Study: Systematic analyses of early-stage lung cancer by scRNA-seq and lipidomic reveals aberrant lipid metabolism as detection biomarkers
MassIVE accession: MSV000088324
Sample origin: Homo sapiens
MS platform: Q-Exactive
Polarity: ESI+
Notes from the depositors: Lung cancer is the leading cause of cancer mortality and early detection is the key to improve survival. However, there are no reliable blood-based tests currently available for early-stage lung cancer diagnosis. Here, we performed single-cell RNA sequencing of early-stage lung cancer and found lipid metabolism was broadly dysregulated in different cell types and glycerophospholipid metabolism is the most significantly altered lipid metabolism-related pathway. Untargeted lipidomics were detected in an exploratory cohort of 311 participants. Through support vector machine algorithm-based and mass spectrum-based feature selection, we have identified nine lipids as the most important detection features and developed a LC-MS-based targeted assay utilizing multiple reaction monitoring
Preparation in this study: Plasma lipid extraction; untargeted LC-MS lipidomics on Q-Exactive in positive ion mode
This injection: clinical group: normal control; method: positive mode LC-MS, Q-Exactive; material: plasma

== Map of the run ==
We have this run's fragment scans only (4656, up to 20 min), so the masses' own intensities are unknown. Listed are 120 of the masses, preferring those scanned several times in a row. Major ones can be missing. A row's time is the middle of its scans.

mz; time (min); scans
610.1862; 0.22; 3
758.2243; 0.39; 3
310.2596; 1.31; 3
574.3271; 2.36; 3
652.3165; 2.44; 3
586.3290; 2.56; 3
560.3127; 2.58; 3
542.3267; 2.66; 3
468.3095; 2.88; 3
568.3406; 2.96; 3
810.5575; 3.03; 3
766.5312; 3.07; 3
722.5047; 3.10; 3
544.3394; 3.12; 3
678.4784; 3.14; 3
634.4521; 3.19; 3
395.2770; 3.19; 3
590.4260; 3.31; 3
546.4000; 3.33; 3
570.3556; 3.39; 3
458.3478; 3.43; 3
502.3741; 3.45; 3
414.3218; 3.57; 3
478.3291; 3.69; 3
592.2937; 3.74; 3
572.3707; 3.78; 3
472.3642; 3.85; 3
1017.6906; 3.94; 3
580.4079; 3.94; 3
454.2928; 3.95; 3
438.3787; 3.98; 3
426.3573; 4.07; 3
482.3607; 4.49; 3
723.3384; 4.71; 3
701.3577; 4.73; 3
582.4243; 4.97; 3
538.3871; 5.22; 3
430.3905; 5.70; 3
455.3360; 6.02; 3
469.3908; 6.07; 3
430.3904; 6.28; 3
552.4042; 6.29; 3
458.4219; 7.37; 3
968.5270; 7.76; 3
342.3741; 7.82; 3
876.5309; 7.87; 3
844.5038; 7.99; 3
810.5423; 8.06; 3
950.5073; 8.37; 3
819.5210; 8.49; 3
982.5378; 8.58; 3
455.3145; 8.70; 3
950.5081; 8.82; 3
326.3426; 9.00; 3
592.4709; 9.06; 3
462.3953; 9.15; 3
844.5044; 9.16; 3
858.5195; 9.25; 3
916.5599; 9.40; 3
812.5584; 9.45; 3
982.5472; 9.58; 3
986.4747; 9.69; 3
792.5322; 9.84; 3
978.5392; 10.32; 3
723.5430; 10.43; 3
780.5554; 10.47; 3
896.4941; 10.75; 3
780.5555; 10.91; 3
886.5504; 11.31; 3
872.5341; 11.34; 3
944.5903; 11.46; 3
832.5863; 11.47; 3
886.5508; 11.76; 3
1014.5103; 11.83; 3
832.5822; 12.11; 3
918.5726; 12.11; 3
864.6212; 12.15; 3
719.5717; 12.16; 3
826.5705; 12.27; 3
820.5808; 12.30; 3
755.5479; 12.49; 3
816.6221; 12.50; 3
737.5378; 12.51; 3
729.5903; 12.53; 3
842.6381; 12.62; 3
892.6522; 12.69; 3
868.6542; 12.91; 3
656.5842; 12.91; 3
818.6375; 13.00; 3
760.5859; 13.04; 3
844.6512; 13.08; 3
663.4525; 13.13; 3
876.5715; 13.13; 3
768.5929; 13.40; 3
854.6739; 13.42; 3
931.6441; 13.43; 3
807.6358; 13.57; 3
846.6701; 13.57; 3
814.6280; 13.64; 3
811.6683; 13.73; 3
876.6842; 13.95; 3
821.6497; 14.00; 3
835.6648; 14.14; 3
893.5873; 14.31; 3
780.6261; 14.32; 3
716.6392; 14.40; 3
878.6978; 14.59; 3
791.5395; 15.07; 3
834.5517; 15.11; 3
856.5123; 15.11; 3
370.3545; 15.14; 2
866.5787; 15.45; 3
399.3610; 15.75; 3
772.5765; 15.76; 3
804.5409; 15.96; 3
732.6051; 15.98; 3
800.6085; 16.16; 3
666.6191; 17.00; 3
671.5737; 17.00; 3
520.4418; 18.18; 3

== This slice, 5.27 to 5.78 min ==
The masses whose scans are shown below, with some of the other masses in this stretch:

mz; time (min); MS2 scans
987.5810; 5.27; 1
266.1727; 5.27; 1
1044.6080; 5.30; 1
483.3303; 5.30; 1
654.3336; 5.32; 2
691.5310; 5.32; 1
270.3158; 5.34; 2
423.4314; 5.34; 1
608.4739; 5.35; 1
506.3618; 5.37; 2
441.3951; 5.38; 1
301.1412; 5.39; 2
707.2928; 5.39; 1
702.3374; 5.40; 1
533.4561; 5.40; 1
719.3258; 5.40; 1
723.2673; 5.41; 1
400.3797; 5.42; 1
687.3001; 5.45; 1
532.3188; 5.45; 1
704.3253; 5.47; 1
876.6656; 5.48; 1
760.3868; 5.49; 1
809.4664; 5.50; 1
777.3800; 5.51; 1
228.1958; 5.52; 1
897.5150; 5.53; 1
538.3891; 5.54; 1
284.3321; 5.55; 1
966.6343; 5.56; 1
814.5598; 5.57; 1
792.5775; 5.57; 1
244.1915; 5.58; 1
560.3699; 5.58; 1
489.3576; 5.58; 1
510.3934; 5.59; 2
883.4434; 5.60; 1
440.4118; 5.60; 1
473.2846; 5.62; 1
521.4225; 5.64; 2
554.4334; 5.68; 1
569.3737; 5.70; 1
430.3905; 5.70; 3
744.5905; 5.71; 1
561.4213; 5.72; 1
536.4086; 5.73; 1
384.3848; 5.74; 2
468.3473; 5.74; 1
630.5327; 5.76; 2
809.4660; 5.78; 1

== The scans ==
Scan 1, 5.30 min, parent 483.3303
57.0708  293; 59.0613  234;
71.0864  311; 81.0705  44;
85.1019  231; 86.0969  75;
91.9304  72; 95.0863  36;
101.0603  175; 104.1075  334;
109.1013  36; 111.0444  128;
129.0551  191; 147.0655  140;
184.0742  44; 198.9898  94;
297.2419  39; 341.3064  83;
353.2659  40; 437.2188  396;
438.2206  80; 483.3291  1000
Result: Low-mass fragments fit 104.1075 C5H14NO+, 95.0863 C7H11+, 86.0969 C5H12N+, 85.1019 C6H13+, 81.0705 C6H9+, 71.0864 C5H11+, 59.0613 C2H7N2+, 57.0708 C4H9+.

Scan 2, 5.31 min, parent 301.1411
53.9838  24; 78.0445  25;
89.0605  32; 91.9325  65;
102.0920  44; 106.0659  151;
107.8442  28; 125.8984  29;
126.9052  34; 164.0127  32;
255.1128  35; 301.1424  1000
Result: Low-mass fragments fit 106.0659 C7H8N+, 89.0605 C4H9O2+.

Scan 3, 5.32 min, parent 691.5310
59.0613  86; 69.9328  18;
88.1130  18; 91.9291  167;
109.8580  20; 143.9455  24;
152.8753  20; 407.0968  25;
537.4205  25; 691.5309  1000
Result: Low-mass fragments fit 88.1130 C5H14N+, 59.0613 C2H7N2+.

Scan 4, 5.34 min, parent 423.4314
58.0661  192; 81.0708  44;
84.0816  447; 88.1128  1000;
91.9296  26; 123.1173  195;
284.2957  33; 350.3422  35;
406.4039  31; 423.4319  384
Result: Likely N-(2,2,6,6-tetramethylpiperidin-4-yl)octadecanamide, CCCCCCCCCCCCCCCCCC(=O)NC1CC(C)(C)NC(C)(C)C1 or a close isomer (C27H54N2O, [M+H]+).
Fragment ions: 58.0661 C3H8N+ | 81.0708 C6H9+ | 84.0816 C5H10N+ | 88.1128 C5H14N+ | 123.1173 C9H15+ | 423.4319 C27H55N2O+ (precursor)

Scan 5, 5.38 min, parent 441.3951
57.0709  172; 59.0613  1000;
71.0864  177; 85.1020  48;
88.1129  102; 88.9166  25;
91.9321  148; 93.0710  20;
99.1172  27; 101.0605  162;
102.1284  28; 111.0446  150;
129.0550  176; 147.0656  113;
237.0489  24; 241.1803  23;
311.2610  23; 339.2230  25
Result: C27H53O4+; most likely C27H52O4 as [M+H]+. No structure assigned. Some main peaks are unassigned, so the spectrum may be mixed.

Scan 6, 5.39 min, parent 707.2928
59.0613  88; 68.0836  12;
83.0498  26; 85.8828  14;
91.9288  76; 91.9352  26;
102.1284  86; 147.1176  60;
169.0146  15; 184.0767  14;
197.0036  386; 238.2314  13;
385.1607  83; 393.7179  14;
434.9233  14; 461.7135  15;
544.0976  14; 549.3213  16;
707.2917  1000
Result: Low-mass fragments fit 147.1176 C11H15+, 102.1284 C6H16N+, 59.0613 C2H7N2+.

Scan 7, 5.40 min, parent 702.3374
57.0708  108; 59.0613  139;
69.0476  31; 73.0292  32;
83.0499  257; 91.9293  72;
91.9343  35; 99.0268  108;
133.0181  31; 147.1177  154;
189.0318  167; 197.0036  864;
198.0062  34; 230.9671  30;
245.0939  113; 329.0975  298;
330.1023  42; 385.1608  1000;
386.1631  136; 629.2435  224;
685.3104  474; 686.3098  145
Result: Mass differences fit NH3 to 685.3104. Low-mass fragments fit 147.1177 C11H15+, 59.0613 C2H7N2+, 57.0708 C4H9+. Candidate ion formulas, none certain: C39H48N3O9+ 0.18.

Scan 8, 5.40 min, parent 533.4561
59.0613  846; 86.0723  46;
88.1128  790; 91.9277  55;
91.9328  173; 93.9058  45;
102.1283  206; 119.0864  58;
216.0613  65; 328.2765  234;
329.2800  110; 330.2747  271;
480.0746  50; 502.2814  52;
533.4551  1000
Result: The ion is C32H62NaO4+. This ion alone may not settle the call. Some main peaks are unassigned, so the spectrum may be mixed.

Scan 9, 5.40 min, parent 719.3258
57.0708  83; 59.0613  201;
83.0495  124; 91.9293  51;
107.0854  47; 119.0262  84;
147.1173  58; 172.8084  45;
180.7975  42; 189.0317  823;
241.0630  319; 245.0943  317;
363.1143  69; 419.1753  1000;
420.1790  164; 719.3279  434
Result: Low-mass fragments fit 59.0613 C2H7N2+, 57.0708 C4H9+.

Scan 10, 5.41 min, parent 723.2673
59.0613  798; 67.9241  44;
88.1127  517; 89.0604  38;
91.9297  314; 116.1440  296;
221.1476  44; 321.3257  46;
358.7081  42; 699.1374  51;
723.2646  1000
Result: Low-mass fragments fit 116.1440 C7H18N+, 88.1127 C5H14N+, 59.0613 C2H7N2+.

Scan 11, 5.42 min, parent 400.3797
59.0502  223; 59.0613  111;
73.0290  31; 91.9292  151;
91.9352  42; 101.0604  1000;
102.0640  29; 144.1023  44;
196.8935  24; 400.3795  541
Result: Ion formula probably C24H50NO3+.
Fragment ions: 59.0502 C3H7O+ | 101.0604 C5H9O2+ | 144.1023 C7H14NO2+ | 400.3795 C24H50NO3+ (precursor)

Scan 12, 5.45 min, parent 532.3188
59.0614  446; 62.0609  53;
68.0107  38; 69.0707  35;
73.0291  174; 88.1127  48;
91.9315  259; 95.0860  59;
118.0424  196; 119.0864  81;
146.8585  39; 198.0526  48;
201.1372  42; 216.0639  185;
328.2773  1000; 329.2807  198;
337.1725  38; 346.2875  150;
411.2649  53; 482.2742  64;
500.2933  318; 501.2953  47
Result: Mass differences fit CH4O to 500.2933. Low-mass fragments fit 119.0864 C9H11+, 95.0860 C7H11+, 73.0291 C3H5O2+, 62.0609 C2H8NO+, 59.0614 C2H7N2+.

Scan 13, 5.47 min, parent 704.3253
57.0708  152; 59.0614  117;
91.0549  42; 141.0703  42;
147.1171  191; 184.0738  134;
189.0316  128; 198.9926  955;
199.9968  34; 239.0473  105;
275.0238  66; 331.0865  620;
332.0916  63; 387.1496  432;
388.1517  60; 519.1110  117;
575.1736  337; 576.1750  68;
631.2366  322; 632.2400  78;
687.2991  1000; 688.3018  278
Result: Mass differences fit NH3 to 687.2991. Candidate ion formulas, none certain: C38H44F2N5O6+ 0.84. If C38H44F2N5O6+: peaks explained: 687.2991 C38H41F2N4O6+, 631.2366 C34H33F2N4O6+, 575.1736 C30H25F2N4O6+, 519.1110 C26H17F2N4O6+, 147.1171 C11H15+, 141.0703 C11H9+, 59.0614 C2H7N2+, 57.0708 C4H9+.

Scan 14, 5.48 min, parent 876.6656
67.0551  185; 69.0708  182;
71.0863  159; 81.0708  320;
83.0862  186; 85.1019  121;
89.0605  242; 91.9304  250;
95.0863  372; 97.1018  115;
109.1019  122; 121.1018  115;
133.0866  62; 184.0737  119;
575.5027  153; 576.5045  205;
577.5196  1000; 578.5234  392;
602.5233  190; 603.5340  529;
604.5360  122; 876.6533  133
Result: Ion formula probably C44H94NO15+. This scan alone may not settle the call.

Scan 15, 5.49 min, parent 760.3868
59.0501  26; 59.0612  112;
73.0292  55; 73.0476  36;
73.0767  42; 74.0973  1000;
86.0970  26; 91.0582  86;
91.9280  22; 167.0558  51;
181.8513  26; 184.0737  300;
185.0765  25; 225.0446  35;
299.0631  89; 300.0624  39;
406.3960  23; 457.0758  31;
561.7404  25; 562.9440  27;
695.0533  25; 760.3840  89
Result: Low-mass fragments fit 74.0973 C4H12N+, 73.0292 C3H5O2+, 59.0612 C2H7N2+.

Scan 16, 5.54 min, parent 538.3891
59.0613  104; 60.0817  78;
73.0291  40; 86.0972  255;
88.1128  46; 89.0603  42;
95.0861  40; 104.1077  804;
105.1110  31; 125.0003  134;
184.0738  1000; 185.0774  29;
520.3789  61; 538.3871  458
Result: LPC 19:0, C27H56NO7P, [M+H]+; lysophosphatidylcholine by its class-specific fragments.
Fragment ions: 60.0817 C3H10N+ | 73.0291 C3H5O2+ | 86.0972 C5H12N+ | 88.1128 C5H14N+ | 104.1077 C5H14NO+ | 125.0003 C2H6O4P+ | 184.0738 C5H15NO4P+ | 520.3789 C27H55NO6P+ | 538.3871 C27H57NO7P+ (precursor)

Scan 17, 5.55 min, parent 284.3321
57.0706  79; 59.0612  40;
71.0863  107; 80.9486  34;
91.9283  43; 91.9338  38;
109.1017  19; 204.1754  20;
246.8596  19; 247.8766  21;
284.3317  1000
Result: The ion is C19H42N+.

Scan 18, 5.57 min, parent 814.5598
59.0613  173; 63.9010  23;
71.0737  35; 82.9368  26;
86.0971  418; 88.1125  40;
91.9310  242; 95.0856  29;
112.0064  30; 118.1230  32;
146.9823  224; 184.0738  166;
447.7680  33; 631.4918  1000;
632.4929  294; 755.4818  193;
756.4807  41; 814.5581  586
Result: Probably PC 34:1;O2, C42H82NO10P, as [M+Na]+.
Fragment ions: 86.0971 C5H12N+ | 146.9823 C2H5NaO4P+ | 755.4818 C39H73NaO10P+ | 756.4807 C38H72NNaO10P+ | 814.5581 C42H82NNaO10P+ (precursor)

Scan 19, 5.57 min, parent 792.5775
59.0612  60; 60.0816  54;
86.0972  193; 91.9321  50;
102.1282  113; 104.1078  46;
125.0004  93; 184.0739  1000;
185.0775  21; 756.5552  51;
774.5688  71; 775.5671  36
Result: Appears at about the same time as scan 18, and together they fit one molecule, C42H82NO10P, as [M+Na]+ there and [M+H]+ here. [M+H]+ of PC 34:1;O2, C42H82NO10P.
Fragment ions: 60.0816 C3H10N+ | 86.0972 C5H12N+ | 102.1282 C6H16N+ | 104.1078 C5H14NO+ | 125.0004 C2H6O4P+ | 184.0739 C5H15NO4P+ | 756.5552 C42H79NO8P+ | 774.5688 C42H81NO9P+

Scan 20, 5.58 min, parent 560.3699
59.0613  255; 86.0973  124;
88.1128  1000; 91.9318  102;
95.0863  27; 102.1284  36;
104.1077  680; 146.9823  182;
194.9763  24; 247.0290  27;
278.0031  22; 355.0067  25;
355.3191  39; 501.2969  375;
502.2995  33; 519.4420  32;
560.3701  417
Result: Comes out with scan 16, and together they fit one molecule, C27H56NO7P, as [M+H]+ there and [M+Na]+ here. Tentatively the lipid LPC 19:0 (C27H56NO7P, [M+Na]+).
Fragment ions: 86.0973 C5H12N+ | 88.1128 C5H14N+ | 104.1077 C5H14NO+ | 146.9823 C2H5NaO4P+ | 501.2969 C24H47NaO7P+ | 560.3701 C27H56NNaO7P+ (precursor)

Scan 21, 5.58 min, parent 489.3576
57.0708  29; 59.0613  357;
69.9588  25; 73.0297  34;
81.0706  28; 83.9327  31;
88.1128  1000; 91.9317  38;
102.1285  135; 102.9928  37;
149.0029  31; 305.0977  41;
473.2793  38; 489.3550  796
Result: Ion formula probably C28H50NaO5+. This ion alone may not settle the call. Some main peaks are unassigned, so the spectrum may be mixed.

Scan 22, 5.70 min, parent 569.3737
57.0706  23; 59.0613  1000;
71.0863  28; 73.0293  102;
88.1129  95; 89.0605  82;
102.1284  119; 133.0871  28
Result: Low-mass fragments fit 102.1284 C6H16N+, 89.0605 C4H9O2+, 88.1129 C5H14N+, 73.0293 C3H5O2+, 59.0613 C2H7N2+. Candidate ion formulas, none certain: C37H49N2O3+ 0.09.

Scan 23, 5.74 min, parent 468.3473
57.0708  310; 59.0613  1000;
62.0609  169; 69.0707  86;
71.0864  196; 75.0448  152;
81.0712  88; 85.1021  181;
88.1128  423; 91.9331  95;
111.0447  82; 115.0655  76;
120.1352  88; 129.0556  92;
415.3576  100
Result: Ion formula probably C25H51KNO4+. This ion alone may not settle the call.
Fragment ions: 57.0708 C4H9+ | 62.0609 C2H8NO+ | 69.0707 C5H9+ | 71.0864 C5H11+ | 75.0448 C3H7O2+ | 81.0712 C6H9+ | 85.1021 C6H13+ | 88.1128 C5H14N+ | 111.0447 C6H7O2+ | 129.0556 C6H9O3+

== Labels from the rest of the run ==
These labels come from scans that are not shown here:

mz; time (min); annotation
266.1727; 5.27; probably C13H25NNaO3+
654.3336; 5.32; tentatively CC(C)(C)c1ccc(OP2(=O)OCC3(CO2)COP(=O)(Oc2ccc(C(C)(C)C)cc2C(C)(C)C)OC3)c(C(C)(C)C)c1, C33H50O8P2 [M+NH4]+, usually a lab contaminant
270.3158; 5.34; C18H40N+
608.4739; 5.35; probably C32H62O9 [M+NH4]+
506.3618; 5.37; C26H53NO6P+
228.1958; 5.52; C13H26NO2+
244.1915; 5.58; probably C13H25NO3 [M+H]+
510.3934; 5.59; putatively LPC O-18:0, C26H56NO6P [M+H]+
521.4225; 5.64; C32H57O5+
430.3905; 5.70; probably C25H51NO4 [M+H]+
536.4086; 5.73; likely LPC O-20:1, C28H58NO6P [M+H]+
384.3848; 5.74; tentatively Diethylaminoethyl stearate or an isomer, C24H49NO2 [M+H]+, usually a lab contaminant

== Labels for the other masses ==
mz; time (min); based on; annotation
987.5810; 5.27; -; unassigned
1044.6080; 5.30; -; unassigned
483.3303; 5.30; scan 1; unassigned
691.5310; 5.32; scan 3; unassigned
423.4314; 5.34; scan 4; likely N-(2,2,6,6-tetramethylpiperidin-4-yl)octadecanamide or an isomer, C27H54N2O [M+H]+, usually a lab contaminant
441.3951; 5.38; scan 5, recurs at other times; probably C27H52O4 [M+H]+ (the spectrum may be mixed) (perhaps background, or a peak's tail)
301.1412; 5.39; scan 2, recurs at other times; unassigned (perhaps background, or a peak's tail)
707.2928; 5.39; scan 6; unassigned
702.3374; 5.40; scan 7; unassigned
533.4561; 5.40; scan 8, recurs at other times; probably C32H62NaO4+ (the spectrum may be mixed) (perhaps background, or a peak's tail)
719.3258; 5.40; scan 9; unassigned
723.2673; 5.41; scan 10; unassigned
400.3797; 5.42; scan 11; tentatively C24H50NO3+
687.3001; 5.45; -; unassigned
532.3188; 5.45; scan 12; unassigned
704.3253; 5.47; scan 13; unassigned
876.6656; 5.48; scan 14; tentatively C44H94NO15+
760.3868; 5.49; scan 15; unassigned
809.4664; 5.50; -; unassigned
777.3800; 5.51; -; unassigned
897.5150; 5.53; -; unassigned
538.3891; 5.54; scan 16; LPC 19:0, C27H56NO7P [M+H]+
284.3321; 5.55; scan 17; probably C19H42N+
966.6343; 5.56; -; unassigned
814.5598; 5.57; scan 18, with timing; probably [M+Na]+ of the molecule that gives 792.5775 (PC 34:1;O2)
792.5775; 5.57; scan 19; PC 34:1;O2, C42H82NO10P [M+H]+
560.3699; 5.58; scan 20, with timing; probably [M+Na]+ of the molecule that gives 538.3891 (LPC 19:0)
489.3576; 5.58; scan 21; tentatively C28H50NaO5+ (the spectrum may be mixed)
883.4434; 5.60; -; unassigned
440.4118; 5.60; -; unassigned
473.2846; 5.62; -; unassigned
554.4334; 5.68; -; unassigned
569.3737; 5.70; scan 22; unassigned
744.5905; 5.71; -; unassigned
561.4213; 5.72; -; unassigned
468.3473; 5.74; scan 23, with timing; probably [M+K]+ of the molecule that gives 430.3905 (C25H51NO4)
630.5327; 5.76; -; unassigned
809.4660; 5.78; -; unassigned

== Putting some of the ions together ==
- At 5.54 min, 2 masses probably come from one molecule, LPC 19:0 (C27H56NO7P): 538.3891 [M+H]+ and 560.3699 [M+Na]+.
- At 5.57 min, 2 masses probably come from one molecule, PC 34:1;O2 (C42H82NO10P): 792.5775 [M+H]+ and 814.5598 [M+Na]+.
- At 5.70 min, 2 masses probably come from one molecule, C25H51NO4: 430.3905 [M+H]+ and 468.3473 [M+K]+.